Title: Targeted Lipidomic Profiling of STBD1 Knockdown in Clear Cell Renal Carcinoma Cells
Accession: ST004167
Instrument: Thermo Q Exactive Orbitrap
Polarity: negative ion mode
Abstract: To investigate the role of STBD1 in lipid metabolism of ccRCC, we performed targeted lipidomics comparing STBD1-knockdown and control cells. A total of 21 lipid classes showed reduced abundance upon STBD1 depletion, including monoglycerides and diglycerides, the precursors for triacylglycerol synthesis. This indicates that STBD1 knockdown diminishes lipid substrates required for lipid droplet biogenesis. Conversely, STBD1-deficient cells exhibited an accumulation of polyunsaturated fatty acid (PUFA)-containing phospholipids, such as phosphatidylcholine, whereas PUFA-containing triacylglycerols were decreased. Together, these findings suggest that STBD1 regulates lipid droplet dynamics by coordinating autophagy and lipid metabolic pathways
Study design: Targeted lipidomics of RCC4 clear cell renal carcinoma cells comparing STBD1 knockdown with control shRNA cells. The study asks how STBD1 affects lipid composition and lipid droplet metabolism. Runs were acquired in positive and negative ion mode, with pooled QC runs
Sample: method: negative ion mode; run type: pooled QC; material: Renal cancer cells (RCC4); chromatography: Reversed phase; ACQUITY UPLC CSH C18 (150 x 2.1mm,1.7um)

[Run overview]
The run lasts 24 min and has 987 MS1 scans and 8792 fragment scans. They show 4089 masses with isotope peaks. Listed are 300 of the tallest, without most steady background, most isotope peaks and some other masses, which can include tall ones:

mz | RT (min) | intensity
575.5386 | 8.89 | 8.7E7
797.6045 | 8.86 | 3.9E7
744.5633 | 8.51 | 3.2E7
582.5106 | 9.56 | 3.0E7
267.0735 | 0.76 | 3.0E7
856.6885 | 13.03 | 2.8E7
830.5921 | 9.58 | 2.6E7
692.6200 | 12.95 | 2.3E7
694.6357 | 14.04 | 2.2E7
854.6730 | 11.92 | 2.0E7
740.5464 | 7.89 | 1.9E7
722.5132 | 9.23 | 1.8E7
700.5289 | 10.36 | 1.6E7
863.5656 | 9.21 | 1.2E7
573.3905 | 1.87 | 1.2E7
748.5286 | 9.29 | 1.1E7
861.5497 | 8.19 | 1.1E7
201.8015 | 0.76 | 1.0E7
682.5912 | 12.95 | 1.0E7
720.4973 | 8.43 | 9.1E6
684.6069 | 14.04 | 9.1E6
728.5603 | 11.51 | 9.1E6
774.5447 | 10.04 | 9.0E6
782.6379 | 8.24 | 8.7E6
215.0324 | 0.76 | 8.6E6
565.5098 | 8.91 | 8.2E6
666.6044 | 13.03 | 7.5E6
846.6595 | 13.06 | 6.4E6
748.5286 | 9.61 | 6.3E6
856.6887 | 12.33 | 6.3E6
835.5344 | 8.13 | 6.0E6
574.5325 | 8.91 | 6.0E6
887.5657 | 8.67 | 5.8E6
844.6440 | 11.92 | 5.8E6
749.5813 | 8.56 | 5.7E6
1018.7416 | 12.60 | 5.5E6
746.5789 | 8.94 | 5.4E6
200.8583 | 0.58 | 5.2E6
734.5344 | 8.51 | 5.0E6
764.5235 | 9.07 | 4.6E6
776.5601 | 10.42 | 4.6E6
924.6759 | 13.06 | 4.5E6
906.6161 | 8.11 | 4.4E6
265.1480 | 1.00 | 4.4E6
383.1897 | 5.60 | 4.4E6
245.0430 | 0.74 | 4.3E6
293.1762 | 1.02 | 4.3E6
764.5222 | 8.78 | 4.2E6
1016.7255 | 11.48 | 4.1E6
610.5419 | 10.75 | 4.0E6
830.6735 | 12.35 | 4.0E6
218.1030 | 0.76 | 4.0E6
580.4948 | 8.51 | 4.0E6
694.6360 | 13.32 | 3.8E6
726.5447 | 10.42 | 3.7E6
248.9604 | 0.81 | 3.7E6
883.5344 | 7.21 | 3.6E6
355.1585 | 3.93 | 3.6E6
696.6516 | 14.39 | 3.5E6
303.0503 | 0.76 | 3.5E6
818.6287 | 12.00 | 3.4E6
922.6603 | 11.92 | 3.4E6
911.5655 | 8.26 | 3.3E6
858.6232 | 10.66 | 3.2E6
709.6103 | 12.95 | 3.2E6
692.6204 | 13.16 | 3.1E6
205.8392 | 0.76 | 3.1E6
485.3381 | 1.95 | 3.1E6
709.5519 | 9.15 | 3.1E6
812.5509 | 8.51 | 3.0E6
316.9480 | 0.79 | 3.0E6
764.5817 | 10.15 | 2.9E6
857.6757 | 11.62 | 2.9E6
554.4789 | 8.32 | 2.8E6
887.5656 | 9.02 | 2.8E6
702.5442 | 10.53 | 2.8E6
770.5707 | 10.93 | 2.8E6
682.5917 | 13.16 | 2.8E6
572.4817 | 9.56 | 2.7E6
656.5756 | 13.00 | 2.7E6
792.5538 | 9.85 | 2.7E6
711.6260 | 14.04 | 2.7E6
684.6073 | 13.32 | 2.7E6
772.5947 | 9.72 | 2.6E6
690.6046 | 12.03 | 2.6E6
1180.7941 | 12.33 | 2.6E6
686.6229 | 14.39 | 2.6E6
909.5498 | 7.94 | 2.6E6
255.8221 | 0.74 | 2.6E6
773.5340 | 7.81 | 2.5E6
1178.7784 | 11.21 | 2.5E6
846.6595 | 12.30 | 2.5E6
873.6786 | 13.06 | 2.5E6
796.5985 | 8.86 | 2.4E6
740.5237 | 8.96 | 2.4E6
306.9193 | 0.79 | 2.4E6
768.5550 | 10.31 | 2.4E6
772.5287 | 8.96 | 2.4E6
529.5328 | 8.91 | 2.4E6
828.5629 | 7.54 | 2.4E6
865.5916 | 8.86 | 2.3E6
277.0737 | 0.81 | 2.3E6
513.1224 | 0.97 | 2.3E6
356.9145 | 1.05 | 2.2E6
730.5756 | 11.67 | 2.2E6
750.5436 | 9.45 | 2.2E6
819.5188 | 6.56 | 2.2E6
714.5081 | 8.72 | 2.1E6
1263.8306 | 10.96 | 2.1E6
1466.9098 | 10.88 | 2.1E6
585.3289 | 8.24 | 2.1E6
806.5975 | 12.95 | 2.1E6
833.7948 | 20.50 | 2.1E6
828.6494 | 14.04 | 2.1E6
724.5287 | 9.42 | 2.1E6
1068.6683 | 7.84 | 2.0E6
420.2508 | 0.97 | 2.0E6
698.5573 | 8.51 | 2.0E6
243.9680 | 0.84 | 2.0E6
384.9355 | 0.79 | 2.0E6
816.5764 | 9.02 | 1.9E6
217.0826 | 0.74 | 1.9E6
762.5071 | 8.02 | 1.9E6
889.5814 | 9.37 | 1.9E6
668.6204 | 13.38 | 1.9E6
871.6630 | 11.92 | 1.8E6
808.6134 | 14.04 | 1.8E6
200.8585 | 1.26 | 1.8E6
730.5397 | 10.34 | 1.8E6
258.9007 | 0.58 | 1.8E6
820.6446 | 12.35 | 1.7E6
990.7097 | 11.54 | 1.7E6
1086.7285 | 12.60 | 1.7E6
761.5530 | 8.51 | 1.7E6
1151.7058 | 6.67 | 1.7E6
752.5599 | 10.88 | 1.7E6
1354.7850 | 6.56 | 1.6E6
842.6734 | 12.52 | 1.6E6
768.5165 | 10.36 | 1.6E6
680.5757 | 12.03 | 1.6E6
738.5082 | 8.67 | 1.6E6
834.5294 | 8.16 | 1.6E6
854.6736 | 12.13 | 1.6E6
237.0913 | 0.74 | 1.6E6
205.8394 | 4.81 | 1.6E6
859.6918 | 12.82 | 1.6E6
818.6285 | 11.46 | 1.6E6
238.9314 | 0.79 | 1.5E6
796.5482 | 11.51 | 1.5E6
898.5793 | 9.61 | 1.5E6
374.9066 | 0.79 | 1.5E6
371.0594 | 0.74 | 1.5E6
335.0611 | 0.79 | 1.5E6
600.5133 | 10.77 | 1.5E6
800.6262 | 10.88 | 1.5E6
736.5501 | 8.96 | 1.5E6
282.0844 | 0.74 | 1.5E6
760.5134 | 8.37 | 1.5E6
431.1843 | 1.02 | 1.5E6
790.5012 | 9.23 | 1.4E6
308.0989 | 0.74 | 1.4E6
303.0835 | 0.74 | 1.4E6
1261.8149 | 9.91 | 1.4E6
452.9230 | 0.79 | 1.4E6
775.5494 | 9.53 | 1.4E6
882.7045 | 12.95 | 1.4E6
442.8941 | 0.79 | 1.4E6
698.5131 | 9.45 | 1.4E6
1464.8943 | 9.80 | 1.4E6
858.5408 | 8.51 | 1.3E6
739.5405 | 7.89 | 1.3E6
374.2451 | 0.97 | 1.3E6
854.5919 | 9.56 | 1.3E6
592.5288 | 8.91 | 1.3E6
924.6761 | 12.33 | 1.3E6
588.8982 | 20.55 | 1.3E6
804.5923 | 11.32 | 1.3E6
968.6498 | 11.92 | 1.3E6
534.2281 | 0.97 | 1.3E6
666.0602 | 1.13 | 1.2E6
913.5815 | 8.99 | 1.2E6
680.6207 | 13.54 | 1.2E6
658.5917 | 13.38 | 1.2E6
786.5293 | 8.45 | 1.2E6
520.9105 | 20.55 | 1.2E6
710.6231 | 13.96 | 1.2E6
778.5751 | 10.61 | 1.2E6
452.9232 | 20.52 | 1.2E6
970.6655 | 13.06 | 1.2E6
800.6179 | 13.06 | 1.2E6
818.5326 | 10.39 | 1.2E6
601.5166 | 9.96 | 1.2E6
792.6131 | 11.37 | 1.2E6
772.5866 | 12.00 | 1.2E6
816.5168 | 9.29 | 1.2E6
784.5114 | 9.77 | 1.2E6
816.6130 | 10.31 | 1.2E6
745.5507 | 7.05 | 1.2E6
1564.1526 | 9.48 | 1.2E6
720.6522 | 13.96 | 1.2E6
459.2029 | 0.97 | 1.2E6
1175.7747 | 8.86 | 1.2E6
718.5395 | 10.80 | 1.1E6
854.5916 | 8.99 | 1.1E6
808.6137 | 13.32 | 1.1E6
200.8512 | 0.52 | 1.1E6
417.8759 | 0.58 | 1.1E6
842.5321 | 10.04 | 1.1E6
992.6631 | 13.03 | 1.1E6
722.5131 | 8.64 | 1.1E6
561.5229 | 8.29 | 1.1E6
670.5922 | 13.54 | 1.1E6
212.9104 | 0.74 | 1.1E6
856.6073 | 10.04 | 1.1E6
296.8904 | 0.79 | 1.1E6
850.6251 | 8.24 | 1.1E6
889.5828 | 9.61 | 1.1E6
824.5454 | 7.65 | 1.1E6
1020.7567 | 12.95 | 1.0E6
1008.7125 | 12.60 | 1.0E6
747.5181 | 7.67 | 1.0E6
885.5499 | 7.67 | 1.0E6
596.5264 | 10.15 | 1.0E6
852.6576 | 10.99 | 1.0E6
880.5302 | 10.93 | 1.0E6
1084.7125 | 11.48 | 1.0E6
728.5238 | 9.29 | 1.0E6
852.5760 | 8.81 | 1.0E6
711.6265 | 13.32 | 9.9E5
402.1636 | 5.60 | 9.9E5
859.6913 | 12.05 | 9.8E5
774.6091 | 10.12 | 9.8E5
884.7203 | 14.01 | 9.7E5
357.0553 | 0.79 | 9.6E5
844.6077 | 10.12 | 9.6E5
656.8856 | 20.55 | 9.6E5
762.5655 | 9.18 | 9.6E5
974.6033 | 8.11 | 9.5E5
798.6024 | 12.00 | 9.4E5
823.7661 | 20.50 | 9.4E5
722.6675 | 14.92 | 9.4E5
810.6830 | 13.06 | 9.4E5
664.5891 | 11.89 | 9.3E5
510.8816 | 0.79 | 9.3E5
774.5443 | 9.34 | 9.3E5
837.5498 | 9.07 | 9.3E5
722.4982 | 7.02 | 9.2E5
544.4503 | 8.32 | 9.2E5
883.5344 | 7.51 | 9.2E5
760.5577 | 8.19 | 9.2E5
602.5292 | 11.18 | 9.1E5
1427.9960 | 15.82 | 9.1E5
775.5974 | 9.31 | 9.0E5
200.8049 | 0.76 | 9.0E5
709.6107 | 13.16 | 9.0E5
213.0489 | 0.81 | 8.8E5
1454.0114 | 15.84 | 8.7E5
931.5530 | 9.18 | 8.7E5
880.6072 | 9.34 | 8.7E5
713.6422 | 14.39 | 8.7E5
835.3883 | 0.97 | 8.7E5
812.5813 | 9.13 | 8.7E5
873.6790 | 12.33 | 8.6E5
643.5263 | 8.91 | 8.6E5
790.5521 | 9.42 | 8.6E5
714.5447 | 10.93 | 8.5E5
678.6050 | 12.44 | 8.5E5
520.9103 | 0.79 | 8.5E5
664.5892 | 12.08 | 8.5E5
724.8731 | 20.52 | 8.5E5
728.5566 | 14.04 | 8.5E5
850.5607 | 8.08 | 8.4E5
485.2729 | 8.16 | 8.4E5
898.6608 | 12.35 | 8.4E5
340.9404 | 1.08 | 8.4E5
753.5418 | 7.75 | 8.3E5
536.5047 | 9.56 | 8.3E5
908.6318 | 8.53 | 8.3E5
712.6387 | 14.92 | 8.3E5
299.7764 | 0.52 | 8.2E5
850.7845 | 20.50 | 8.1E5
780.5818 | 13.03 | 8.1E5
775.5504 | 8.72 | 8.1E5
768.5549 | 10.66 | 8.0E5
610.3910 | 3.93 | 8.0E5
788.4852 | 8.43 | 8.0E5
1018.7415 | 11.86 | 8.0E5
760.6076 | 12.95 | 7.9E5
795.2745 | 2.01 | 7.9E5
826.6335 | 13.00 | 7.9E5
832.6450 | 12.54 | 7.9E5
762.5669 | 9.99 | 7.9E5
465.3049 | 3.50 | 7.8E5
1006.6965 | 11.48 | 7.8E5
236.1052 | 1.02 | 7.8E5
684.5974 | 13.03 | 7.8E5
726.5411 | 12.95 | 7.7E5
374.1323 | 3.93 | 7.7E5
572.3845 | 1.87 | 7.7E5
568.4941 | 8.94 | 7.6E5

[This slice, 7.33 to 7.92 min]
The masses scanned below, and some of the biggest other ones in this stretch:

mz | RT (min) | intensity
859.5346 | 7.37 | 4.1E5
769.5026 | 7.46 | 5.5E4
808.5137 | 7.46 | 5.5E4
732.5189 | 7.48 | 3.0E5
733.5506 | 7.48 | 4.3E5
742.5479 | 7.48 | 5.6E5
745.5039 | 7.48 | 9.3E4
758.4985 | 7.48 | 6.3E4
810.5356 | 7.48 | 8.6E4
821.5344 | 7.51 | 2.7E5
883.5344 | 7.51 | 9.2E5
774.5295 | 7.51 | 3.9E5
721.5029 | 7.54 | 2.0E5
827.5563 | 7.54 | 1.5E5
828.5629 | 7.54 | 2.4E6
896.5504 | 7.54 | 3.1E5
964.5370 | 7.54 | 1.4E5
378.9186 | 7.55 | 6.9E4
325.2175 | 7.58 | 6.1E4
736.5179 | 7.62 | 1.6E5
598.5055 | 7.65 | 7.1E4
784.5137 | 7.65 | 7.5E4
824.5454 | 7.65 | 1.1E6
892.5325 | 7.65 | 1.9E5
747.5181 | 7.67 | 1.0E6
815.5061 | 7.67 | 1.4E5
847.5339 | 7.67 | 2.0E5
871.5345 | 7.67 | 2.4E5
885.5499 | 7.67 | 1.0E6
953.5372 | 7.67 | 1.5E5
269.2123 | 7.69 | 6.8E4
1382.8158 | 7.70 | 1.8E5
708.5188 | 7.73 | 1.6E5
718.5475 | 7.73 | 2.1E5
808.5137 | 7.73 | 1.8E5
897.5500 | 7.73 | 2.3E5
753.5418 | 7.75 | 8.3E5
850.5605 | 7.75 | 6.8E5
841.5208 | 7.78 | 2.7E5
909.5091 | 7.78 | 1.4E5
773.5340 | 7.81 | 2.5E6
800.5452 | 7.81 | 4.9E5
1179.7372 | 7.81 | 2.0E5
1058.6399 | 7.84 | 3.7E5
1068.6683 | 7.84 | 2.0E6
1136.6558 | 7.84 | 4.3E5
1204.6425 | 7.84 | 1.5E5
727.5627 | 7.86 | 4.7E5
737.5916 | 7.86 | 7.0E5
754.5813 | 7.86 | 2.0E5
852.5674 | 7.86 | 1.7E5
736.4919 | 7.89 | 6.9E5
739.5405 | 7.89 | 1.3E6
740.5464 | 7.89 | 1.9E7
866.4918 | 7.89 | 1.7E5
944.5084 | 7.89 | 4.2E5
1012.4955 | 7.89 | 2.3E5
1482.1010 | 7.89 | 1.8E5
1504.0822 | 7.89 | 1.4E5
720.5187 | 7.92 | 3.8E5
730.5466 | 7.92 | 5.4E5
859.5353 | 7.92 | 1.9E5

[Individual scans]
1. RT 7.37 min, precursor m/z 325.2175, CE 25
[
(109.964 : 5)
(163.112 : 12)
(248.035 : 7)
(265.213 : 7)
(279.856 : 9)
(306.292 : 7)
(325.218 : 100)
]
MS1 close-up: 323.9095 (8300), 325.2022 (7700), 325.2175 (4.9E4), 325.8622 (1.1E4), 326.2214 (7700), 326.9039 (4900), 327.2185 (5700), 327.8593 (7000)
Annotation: Tentative composition C22H29O2-. A better scan would help confirm this.

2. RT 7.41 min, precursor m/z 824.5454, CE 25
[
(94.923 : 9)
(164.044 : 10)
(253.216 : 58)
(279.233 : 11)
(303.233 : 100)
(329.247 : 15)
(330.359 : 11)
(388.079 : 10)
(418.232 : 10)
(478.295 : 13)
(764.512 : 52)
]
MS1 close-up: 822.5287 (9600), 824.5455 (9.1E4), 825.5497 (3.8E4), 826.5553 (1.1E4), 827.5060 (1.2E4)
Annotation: Lipid PC 36:5 (C44H78NO8P, [M+HCOO]-); chains and positions are not fixed. Confidence 0.95.
Peaks:
  253.216 C16H29O2-
  279.233 C18H31O2-
  303.233 C20H31O2-
  388.079 C15H19NO9P-

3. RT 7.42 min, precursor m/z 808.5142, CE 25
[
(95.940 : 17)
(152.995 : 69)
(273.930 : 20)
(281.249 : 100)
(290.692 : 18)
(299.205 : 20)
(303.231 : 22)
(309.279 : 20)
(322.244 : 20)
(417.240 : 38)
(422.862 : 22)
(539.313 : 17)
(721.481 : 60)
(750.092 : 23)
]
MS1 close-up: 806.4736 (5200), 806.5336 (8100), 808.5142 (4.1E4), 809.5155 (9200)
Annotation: Lipid PS 38:5 (C44H76NO10P, [M-H]-); chains and positions are not fixed. Confidence 1.00.
Peaks:
  152.995 C3H6O5P-
  281.249 C18H33O2-
  417.240 C21H38O6P-
  539.313 C29H48O7P-
  721.481 C41H70O8P- (loss of C3H5NO2)

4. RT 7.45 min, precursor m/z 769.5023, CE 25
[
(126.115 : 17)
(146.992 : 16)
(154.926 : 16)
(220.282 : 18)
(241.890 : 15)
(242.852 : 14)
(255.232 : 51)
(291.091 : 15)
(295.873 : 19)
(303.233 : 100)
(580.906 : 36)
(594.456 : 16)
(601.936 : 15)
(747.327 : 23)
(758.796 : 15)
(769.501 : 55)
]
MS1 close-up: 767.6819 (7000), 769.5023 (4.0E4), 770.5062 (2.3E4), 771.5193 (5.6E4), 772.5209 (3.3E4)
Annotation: Tentative composition C42H74O10P-.

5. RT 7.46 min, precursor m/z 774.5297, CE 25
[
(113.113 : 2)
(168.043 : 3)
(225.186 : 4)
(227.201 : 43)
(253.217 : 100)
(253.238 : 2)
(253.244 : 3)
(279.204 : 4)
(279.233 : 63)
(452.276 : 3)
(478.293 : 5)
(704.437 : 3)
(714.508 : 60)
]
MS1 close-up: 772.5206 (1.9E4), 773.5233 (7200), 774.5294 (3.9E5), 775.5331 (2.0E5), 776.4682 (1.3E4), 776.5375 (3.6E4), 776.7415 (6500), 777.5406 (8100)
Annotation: Level 3: PC 32:2 | C40H76NO8P | [M+HCOO]-. Sum composition; the individual chains are not resolved.
Peaks:
  225.186 C14H25O2-
  227.201 C14H27O2-
  253.217 C16H29O2-
  279.233 C18H31O2-
  478.293 C23H45NO7P-
  714.508 C39H73NO8P- (loss of C2H4O2)

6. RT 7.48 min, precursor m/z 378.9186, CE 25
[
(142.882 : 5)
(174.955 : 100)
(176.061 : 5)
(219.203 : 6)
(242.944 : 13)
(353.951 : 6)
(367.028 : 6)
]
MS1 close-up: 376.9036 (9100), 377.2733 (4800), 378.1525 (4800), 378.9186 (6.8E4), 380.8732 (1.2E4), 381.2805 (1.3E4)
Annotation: Likely inorganic or metal-containing ion. Confidence 0.65.

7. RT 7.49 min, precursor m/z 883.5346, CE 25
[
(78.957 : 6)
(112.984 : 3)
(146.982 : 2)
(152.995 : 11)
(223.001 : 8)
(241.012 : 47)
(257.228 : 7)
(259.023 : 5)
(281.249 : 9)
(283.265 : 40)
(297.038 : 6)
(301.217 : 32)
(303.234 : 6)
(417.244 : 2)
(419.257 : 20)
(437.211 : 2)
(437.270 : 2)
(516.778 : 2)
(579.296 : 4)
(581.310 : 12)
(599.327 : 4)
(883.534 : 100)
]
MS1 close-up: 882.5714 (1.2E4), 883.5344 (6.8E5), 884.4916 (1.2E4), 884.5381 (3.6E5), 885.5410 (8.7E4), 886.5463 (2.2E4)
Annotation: Lipid: PI 18:0_20:5 (C47H81O13P, [M-H]-).
Peaks:
  152.995 C3H6O5P-
  223.001 C6H8O7P-
  241.012 C6H10O8P-
  257.228 C19H29-
  259.023 C6H12O9P-
  281.249 C18H33O2-
  283.265 C18H35O2-
  297.038 C9H14O9P-
  301.217 C20H29O2-
  303.234 C20H31O2-
  417.244 C28H33O3-
  419.257 C21H40O6P-
  581.310 C27H50O11P-
  883.534 precursor

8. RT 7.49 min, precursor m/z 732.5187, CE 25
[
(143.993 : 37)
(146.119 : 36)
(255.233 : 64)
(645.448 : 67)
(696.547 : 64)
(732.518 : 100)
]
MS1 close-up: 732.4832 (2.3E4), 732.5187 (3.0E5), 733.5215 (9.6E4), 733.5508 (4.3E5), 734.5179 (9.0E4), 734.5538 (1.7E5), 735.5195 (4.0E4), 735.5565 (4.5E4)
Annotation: Tentative composition C39H75NO9P-. Confidence 0.59.
Chance of each structure for C39H76NO9P [M-H]-:
  CCCCCCCCCCCCCCCC(=O)OCC(COP(=O)(O)OCCNC(C)=O)OC(=O)CCCCCCCCCCCCCCC (0.12)
  other (0.88)
Peaks:
  143.993 C4H2NO5-
  146.119 C7H16NO2-
  255.233 C16H31O2-
  645.448 C35H66O8P- (loss of C4H9NO)
  732.518 precursor

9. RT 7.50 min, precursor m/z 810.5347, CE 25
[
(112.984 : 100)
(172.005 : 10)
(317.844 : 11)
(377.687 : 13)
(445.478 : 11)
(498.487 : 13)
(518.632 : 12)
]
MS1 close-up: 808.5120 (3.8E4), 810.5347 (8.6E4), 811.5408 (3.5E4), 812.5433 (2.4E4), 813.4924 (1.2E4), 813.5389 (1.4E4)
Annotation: Tentative composition C42H77NNaO12-. Another ion of the same compound would help confirm this.

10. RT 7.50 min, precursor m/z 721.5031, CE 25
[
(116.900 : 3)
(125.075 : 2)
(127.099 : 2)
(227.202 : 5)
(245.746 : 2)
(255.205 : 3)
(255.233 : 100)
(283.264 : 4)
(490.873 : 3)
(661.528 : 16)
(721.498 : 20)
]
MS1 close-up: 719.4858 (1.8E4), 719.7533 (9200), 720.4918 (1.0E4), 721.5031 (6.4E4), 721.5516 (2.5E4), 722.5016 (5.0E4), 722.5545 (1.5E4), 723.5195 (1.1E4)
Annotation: Tentative composition C38H74O10P-.
Peaks:
  227.202 C14H27O2-
  255.233 C16H31O2-
  283.264 C18H35O2-
  721.498 precursor

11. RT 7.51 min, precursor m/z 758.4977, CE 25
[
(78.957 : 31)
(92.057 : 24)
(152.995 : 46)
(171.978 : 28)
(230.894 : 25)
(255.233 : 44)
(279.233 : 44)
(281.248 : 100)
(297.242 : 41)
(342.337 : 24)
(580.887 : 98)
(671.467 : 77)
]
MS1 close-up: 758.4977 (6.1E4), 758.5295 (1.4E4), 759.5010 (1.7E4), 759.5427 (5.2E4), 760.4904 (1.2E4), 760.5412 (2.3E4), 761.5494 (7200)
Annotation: [M-H]- of PS 16:0_18:2, C40H74NO10P (rule-based lipid annotation).
Peaks:
  152.995 C3H6O5P-
  255.233 C16H31O2-
  279.233 C18H31O2-
  281.248 C18H33O2-
  342.337 C21H44NO2-
  671.467 C37H68O8P- (loss of C3H5NO2)

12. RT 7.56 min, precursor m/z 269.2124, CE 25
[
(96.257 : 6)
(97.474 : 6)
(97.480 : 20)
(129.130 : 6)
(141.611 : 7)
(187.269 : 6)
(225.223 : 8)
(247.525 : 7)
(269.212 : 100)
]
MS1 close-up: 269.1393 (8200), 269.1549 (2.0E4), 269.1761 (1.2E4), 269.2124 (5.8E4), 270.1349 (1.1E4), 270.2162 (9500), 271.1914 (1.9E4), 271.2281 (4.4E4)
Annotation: The ion is C16H29O3-. A better scan would help confirm this.

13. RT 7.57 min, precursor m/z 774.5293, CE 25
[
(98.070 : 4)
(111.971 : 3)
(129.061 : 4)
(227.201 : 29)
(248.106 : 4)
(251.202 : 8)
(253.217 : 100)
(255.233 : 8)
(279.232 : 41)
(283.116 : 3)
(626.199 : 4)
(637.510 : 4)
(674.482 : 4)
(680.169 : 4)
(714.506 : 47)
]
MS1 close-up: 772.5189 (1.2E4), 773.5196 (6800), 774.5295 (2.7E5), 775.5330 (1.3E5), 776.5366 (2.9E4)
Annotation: Level 3: PC 16:1_16:1 | C40H76NO8P | [M+HCOO]-. Chain lengths come from the fragments; sn-positions and double-bond positions are open.
Peaks:
  227.201 C14H27O2-
  248.106 C10H19NO4P-
  251.202 C16H27O2-
  253.217 C16H29O2-
  255.233 C16H31O2-
  279.232 C18H31O2-
  714.506 C39H73NO8P- (loss of C2H4O2)

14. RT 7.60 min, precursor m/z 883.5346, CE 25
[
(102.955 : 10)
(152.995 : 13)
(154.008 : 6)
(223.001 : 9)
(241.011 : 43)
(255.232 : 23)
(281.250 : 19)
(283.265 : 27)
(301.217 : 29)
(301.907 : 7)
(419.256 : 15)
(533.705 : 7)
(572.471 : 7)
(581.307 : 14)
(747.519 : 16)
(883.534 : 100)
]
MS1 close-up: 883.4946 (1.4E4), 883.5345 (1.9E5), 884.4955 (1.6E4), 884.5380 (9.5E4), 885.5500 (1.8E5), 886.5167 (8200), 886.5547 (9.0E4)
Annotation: The fragments point to phosphatidylinositol: PI 18:0_20:5, C47H81O13P, [M-H]-. Double-bond positions are not determined.
Peaks:
  152.995 C3H6O5P-
  223.001 C6H8O7P-
  241.011 C6H10O8P-
  255.232 C16H31O2-
  283.265 C18H35O2-
  301.217 C20H29O2-
  419.256 C21H40O6P-
  747.519 C40H76O10P-
  883.534 precursor

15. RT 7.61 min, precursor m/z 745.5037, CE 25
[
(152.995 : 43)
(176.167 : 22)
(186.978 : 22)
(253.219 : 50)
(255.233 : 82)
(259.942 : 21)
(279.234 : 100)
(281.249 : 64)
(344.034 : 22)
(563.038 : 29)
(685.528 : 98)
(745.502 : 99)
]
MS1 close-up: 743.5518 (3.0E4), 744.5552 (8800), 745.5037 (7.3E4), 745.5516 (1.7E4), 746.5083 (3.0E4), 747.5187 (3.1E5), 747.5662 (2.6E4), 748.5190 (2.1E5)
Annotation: Fragments are those of a phosphatidylglycerol (or its isomer BMP). Mass fits PG 34:2, C40H75O10P, as [M-H]-. Only the total of carbons and double bonds is known.
Peaks:
  152.995 C3H6O5P-
  255.233 C16H31O2-
  279.234 C18H31O2-
  281.249 C18H33O2-
  745.502 precursor

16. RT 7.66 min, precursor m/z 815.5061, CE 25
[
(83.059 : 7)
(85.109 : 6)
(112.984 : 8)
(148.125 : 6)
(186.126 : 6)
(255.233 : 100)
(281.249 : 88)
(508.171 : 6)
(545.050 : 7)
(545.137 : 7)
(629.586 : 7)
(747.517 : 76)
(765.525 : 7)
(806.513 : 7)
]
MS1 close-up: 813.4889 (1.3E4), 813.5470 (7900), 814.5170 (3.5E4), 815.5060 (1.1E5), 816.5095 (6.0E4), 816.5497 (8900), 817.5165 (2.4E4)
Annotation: Tentative composition C41H77NaO12P-.
Peaks:
  255.233 C16H31O2-
  281.249 C18H33O2-

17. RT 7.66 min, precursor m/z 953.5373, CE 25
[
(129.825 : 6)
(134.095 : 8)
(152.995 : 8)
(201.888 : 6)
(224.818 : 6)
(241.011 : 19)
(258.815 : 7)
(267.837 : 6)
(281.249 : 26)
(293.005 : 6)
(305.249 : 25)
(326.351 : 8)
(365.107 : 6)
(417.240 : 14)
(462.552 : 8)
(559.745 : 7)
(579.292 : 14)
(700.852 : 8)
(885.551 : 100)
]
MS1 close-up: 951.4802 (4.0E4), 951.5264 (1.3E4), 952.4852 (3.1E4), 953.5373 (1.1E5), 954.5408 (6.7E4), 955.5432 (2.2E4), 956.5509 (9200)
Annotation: A weak lead: PI 38:4, C47H83O13P, [M-H+HCOONa]-. Another ion of the same compound would help confirm this. Confidence 0.53.
Peaks:
  281.249 C18H33O2-
  293.005 C7H11NaO9P-
  305.249 C20H33O2-
  579.292 C25H49NaO11P-
  885.551 C47H82O13P- (loss of CHNaO2)

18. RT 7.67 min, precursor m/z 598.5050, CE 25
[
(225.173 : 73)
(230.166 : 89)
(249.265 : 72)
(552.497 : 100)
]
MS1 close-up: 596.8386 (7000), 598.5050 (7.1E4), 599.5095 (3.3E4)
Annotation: Tentative composition C35H68NO6-.

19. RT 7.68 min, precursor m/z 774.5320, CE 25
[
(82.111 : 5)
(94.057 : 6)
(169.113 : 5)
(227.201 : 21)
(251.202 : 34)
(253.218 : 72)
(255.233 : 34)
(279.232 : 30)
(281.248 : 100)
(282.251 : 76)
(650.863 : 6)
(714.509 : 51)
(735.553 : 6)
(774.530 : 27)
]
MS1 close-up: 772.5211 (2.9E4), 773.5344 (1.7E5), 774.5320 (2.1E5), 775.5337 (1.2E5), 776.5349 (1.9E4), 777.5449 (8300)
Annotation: PC 32:2, C40H76NO8P, [M+HCOO]-; phosphatidylcholine by its class-specific fragments.
Peaks:
  227.201 C14H27O2-
  251.202 C16H27O2-
  253.218 C16H29O2-
  255.233 C16H31O2-
  279.232 C18H31O2-
  281.248 C18H33O2-
  714.509 C39H73NO8P- (loss of C2H4O2)
  774.530 precursor

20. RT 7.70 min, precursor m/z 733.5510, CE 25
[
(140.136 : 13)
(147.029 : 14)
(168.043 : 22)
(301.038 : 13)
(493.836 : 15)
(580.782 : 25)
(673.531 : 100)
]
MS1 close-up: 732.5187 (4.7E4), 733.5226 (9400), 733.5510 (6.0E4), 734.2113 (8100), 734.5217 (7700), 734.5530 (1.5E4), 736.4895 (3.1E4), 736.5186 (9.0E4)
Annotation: Lipid: SM 33:1;O2 (C38H77N2O6P, [M+HCOO]-). Only the total of carbons and double bonds is known.
Peaks:
  147.029 C5H7O5-
  168.043 C4H11NO4P-

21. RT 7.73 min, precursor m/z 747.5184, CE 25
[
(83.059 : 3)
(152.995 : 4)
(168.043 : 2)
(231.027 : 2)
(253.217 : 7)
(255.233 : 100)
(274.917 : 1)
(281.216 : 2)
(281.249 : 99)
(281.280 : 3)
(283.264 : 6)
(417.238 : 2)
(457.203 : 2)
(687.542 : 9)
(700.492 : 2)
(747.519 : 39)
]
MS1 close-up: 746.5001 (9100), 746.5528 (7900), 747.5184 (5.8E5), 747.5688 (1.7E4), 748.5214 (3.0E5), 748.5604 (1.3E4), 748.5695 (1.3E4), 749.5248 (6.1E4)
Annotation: [M-H]- of PG 16:0_18:1, C40H77O10P (rule-based lipid annotation).
Peaks:
  152.995 C3H6O5P-
  253.217 C16H29O2-
  255.233 C16H31O2-
  281.249 C18H33O2-
  283.264 C18H35O2-
  747.519 precursor

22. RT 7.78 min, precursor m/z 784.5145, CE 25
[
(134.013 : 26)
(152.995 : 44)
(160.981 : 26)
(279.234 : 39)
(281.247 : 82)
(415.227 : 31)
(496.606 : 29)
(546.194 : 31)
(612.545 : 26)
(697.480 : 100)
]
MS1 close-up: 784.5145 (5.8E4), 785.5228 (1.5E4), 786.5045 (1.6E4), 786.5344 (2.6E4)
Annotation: [M-H]- of PS 18:1_18:2, C42H76NO10P (rule-based lipid annotation).
Peaks:
  415.227 C28H31O3-
  697.480 C39H70O8P- (loss of C3H5NO2)

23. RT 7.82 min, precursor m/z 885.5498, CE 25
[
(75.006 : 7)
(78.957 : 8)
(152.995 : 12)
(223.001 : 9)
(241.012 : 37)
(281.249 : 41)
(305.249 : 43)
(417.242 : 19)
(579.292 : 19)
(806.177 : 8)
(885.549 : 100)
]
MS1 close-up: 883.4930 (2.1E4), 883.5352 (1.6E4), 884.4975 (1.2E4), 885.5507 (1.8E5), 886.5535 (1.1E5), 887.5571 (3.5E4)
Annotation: Appears at about the same time as scan 17, and together they fit one molecule, C47H83O13P, as [M-H+HCOONa]- there and [M-H]- here. Lipid: PI 18:1_20:3 (C47H83O13P, [M-H]-). Double-bond positions are not determined.
Peaks:
  152.995 C3H6O5P-
  223.001 C6H8O7P-
  241.012 C6H10O8P-
  281.249 C18H33O2-
  305.249 C20H33O2-
  417.242 C21H38O6P-
  885.549 precursor

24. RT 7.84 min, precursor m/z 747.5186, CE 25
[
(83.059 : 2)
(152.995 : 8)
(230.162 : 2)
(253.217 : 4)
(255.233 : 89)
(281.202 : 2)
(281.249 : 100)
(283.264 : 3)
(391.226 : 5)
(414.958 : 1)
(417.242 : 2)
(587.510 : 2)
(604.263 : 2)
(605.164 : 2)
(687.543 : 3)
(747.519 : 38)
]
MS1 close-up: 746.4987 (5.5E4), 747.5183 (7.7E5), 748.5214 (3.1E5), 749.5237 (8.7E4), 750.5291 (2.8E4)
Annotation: Level 3: PG 16:0_18:1 | C40H77O10P | [M-H]-. Chain lengths come from the fragments; sn-positions and double-bond positions are open.
Peaks:
  253.217 C16H29O2-
  255.233 C16H31O2-
  281.249 C18H33O2-
  391.226 C19H36O6P-
  747.519 precursor

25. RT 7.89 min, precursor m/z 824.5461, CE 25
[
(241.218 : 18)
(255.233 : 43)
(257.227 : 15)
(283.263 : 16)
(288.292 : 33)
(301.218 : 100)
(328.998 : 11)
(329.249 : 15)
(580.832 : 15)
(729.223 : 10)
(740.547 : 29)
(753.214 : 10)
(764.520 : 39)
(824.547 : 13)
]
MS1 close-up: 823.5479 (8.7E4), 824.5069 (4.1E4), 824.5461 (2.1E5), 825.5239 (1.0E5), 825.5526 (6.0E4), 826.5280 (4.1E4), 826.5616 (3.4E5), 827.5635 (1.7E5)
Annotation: phosphatidylcholine; PC 16:0_20:5; C44H78NO8P; [M+HCOO]-.
Peaks:
  241.218 C15H29O2-
  255.233 C16H31O2-
  257.227 C19H29-
  301.218 C20H29O2-
  329.249 C22H33O2-
  740.547 C45H74NO7-
  824.547 precursor

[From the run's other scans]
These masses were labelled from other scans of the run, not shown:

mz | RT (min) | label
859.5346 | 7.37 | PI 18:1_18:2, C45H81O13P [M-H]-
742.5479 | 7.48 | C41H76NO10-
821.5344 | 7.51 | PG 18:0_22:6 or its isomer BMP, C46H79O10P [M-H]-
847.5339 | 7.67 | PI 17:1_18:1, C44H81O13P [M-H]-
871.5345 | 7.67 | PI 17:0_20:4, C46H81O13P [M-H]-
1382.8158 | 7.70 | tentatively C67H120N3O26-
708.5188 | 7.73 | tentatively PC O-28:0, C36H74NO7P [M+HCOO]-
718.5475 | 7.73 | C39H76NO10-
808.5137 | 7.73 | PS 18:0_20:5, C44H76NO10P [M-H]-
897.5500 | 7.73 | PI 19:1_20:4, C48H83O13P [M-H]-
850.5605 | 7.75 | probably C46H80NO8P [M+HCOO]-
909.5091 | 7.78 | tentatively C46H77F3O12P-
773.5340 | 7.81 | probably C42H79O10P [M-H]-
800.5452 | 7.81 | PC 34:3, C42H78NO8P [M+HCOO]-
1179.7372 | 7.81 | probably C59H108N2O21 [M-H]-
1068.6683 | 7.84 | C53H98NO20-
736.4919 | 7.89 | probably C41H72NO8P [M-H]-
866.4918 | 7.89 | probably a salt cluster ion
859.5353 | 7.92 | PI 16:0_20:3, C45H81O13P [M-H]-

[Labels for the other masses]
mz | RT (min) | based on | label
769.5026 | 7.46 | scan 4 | tentatively C42H74O10P-
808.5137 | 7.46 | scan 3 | PS 38:5, C44H76NO10P [M-H]-
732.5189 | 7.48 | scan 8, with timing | tentatively C39H75NO9P-, though it may just be [M+Cl]- of the molecule that gives 742.5479 (C40H75NO8)
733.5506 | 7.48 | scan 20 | SM 33:1;O2, C38H77N2O6P [M+HCOO]-
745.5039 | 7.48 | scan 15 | PG 34:2 or its isomer BMP, C40H75O10P [M-H]-
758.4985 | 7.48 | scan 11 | PS 16:0_18:2, C40H74NO10P [M-H]-
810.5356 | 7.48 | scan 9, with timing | probably [M+HCOO+HCOONa]- of the molecule that gives 742.5479 (C40H75NO8)
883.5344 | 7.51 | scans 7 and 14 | PI 18:0_20:5, C47H81O13P [M-H]-
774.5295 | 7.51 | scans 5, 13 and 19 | PC 32:2, C40H76NO8P [M+HCOO]-
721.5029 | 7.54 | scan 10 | tentatively C38H74O10P-
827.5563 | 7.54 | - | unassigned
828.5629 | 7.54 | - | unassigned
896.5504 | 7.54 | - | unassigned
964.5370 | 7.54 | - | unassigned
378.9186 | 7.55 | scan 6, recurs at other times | probably an inorganic or metal-containing ion (perhaps background, or a peak's tail)
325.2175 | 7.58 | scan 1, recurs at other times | tentatively C22H29O2- (perhaps background, or a peak's tail)
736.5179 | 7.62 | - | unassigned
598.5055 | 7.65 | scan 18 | tentatively C35H68NO6-
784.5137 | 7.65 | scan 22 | PS 18:1_18:2, C42H76NO10P [M-H]-
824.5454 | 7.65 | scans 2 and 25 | PC 36:5, C44H78NO8P [M+HCOO]-
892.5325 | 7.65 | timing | probably [M+HCOO+HCOONa]- of the molecule that gives 824.5454 (PC 36:5)
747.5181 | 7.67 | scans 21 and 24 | PG 16:0_18:1 or its isomer BMP, C40H77O10P [M-H]-
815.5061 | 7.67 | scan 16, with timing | probably [M-H+HCOONa]- of the molecule that gives 747.5181 (PG 16:0_18:1 or its isomer BMP)
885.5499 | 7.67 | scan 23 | PI 18:1_20:3, C47H83O13P [M-H]-
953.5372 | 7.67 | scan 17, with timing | probably [M-H+HCOONa]- of the molecule that gives 885.5499 (PI 18:1_20:3)
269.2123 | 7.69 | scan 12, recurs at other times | probably C16H29O3- (perhaps background, or a peak's tail)
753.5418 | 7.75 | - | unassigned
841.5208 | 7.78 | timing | probably [M-H+HCOONa]- of the molecule that gives 773.5340 (C42H79O10P)
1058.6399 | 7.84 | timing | probably [M+Cl]- of the molecule that gives 1068.6683 (C52H97NO18)
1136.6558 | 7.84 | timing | probably [M+HCOO+HCOONa]- of the molecule that gives 1068.6683 (C52H97NO18)
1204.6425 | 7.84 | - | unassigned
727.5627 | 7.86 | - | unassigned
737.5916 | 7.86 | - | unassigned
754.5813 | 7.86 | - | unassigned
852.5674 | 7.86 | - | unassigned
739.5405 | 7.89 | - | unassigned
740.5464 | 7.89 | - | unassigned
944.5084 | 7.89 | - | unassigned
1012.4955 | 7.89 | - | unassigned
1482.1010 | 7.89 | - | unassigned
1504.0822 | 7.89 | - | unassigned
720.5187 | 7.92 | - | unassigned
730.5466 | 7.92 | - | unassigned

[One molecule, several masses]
- At 7.48 min, 2 masses probably come from one molecule, C40H75NO8: 742.5479 [M+HCOO]- and 810.5356 [M+HCOO+HCOONa]-.
- At 7.65 min, 2 masses probably come from one molecule, PC 36:5 (C44H78NO8P): 824.5454 [M+HCOO]- and 892.5325 [M+HCOO+HCOONa]-.
- At 7.67 min, 2 masses probably come from one molecule, PG 16:0_18:1 or its isomer BMP (C40H77O10P): 747.5181 [M-H]- and 815.5061 [M-H+HCOONa]-.
- At 7.67 min, 2 masses probably come from one molecule, PI 18:1_20:3 (C47H83O13P): 885.5499 [M-H]- and 953.5372 [M-H+HCOONa]-.
- At 7.81 min, 2 masses probably come from one molecule, C42H79O10P: 773.5340 [M-H]- and 841.5208 [M-H+HCOONa]-.
- At 7.84 min, 3 masses probably come from one molecule, C52H97NO18: 1068.6683 [M+HCOO]-, 1058.6399 [M+Cl]- and 1136.6558 [M+HCOO+HCOONa]-.